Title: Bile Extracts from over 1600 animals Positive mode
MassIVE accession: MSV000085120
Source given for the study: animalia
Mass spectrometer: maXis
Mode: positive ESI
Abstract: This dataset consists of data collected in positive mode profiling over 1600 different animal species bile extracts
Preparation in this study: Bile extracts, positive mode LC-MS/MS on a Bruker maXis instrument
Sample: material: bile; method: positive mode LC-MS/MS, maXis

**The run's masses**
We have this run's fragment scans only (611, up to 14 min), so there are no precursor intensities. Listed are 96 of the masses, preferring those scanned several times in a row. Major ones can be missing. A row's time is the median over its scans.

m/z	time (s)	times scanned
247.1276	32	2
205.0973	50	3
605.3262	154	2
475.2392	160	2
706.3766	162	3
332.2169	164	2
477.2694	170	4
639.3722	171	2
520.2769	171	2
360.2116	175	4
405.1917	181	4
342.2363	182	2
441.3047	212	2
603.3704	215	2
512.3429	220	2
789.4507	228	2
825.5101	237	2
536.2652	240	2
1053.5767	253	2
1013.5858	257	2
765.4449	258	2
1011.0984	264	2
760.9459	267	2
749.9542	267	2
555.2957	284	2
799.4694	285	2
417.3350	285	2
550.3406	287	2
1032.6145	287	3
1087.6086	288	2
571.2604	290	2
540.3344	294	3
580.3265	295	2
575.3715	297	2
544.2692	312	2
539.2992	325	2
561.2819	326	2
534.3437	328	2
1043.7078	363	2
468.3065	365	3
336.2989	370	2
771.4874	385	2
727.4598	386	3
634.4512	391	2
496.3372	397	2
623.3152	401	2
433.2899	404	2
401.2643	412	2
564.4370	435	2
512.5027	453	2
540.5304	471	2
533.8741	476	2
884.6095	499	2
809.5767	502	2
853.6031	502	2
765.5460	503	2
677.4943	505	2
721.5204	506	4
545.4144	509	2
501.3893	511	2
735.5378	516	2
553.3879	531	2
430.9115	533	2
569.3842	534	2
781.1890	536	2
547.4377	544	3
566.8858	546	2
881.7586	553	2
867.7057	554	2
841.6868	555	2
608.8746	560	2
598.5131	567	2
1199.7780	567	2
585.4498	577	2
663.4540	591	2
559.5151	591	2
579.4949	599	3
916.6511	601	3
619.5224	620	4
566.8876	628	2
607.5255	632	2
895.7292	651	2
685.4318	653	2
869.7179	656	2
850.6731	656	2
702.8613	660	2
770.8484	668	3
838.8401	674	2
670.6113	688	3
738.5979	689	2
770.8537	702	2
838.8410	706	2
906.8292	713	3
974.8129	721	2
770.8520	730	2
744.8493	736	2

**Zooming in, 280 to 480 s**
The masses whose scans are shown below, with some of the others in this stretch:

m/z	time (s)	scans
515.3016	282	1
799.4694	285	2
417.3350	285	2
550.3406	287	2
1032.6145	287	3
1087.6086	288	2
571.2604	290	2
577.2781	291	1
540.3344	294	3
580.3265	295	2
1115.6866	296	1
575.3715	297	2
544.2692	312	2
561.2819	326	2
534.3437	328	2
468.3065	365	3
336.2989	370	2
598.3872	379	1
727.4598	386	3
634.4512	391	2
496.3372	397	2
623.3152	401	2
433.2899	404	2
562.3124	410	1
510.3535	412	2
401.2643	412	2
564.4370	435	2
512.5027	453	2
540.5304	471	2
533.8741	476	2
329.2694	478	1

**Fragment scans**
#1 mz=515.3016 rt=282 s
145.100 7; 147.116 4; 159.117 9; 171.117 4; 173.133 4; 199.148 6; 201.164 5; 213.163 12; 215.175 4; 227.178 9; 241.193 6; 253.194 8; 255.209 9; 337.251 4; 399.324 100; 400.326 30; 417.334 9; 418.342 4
Composition C27H47O7S+; not identified further. Some main peaks are unassigned, so the spectrum may be mixed.

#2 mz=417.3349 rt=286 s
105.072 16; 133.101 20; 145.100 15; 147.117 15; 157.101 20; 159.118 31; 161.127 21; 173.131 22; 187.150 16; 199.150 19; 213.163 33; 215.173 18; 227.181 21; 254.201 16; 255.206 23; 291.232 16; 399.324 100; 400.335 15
Composition C27H45O3+; not identified further. A better scan would help confirm this. (p = 0.98).
Peaks: 133.101 C10H13+; 145.100 C11H13+; 147.117 C11H15+; 157.101 C12H13+; 173.131 C13H17+; 213.163 C16H21+; 227.181 C17H23+ loss of C10H22O3; 291.232 C19H31O2+ loss of C8H14O; 399.324 C27H43O2+ loss of H2O

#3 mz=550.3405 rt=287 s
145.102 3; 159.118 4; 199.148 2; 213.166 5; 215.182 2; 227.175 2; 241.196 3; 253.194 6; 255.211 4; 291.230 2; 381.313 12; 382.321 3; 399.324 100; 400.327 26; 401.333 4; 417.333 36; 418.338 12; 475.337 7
Ion C27H52NO8S+, likely [M+NH4]+ of C27H48O8S; structure open.

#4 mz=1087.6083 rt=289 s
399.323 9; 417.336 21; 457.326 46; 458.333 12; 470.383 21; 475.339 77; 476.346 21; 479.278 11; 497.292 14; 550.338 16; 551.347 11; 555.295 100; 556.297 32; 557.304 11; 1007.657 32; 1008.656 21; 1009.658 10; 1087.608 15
Comes out with scan 3, and together they fit one molecule, C27H48O8S, as [M+NH4]+ there and [2M+Na]+ here. So this ion is probably C54H96NaO16S2+.
Peaks: 1007.657 C54H96NaO15+ loss of OS2; 1087.608 C54H96NaO16S2+ (precursor)

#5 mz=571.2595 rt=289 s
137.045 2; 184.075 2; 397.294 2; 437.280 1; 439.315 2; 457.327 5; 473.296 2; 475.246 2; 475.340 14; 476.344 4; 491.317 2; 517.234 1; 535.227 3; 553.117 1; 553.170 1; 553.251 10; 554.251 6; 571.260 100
Neutral losses: H2O to 553.251. No confident formula. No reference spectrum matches.

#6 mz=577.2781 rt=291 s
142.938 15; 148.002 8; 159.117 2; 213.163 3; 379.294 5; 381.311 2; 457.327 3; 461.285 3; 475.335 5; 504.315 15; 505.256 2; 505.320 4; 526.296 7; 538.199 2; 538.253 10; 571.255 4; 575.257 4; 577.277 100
Elutes with scan 3, and together they fit one molecule, C27H48O8S, as [M+NH4]+ there and [M+2Na-H]+ here. From this scan alone: Fragments with one fitting formula: 159.117 C12H15+. No confident formula. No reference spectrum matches.

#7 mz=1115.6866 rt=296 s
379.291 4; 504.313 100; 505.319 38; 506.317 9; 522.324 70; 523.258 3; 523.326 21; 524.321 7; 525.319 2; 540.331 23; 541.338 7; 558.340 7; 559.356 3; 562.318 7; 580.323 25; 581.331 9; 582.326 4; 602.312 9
Composition C58H103N2O14S2+; not identified further. Some main peaks are unassigned, so the spectrum may be mixed.

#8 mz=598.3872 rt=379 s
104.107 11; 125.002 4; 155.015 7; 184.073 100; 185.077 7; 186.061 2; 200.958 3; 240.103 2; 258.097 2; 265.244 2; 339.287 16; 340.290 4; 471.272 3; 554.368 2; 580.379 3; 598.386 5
Fragments are those of a lysophosphatidylcholine. Mass fits LPC 24:5, C32H56NO7P, as [M+H]+.
Peaks: 104.107 C5H14NO+; 184.073 C5H15NO4P+; 339.287 C21H39O3+; 598.386 C32H57NO7P+ (precursor)

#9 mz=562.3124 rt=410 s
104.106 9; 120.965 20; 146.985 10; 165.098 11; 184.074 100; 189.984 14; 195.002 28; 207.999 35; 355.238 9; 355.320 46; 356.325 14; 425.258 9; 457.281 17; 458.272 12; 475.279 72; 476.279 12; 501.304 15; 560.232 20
Ion formula probably C25H50NNaO9P+. This ion alone may not settle the call. (p = 0.80).
Peaks: 104.106 C5H14NO+; 146.985 C4H4O4P+; 195.002 C3H9NaO6P+; 355.320 C22H43O3+

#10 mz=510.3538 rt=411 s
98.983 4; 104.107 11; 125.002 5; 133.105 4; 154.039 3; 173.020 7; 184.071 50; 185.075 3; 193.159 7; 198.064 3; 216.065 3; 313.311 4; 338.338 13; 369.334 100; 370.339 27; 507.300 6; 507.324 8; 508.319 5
Composition C25H53NO7P+; not identified further. (p = 0.98). Likely class: Glycerophospholipids.
Peaks: 98.983 H4O4P+; 104.107 C5H14NO+; 173.020 C3H10O6P+; 184.071 C5H15NO4P+; 193.159 C13H21O+; 338.338 C22H44NO+ loss of C3H9O6P; 369.334 C23H45O3+ loss of C2H8NO4P

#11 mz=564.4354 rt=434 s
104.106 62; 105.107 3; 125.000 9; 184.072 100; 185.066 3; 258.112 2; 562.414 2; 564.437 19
Tentatively the lipid LPC O-22:1 (C30H62NO6P, [M+H]+). (p = 0.91).
Peaks: 104.106 C5H14NO+; 125.000 C2H6O4P+; 184.072 C5H15NO4P+; 564.437 C30H63NO6P+ (precursor)

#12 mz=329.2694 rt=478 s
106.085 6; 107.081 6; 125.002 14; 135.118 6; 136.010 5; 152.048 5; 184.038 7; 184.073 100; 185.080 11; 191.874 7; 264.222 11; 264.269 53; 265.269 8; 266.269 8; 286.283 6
Fragments with one fitting formula: 106.085 C4H12NO2+. No confident formula. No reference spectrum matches.

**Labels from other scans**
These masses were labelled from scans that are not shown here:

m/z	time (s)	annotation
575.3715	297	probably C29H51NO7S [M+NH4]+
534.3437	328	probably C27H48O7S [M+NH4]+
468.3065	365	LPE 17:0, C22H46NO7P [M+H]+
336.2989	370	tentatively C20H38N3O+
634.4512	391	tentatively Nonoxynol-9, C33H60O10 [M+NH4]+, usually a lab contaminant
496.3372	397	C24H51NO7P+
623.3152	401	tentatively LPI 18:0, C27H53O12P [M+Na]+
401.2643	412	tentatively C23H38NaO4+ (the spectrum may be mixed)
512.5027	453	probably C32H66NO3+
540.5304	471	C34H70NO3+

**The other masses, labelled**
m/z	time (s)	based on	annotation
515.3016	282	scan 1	probably C27H47O7S+ (the spectrum may be mixed)
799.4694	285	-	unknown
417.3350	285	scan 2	probably C27H45O3+
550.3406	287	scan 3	probably C27H48O8S [M+NH4]+
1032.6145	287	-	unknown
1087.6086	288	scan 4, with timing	probably [2M+Na]+ of the molecule that gives 550.3406 (C27H48O8S)
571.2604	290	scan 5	unknown
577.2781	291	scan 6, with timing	probably [M+2Na-H]+ of the molecule that gives 550.3406 (C27H48O8S)
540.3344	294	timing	probably [M+H-H2O]+ of the molecule that gives 575.3715 (C29H51NO7S)
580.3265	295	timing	probably [M+Na]+ of the molecule that gives 575.3715 (C29H51NO7S)
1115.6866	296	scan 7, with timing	probably [2M+H]+ of the molecule that gives 575.3715 (C29H51NO7S)
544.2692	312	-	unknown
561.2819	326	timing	probably [M+2Na-H]+ of the molecule that gives 534.3437 (C27H48O7S)
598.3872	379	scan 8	LPC 24:5, C32H56NO7P [M+H]+
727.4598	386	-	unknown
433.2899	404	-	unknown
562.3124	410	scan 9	tentatively C25H50NNaO9P+
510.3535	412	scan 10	C25H53NO7P+
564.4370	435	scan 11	tentatively LPC O-22:1, C30H62NO6P [M+H]+
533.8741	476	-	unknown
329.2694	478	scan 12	unknown

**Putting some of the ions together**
- At 287 s, 3 masses probably come from one molecule, C27H48O8S: 550.3406 [M+NH4]+, 577.2781 [M+2Na-H]+ and 1087.6086 [2M+Na]+.
- At 297 s, 4 masses probably come from one molecule, C29H51NO7S: 575.3715 [M+NH4]+, 580.3265 [M+Na]+, 540.3344 [M+H-H2O]+ and 1115.6866 [2M+H]+.
- At 328 s, 2 masses probably come from one molecule, C27H48O7S: 534.3437 [M+NH4]+ and 561.2819 [M+2Na-H]+.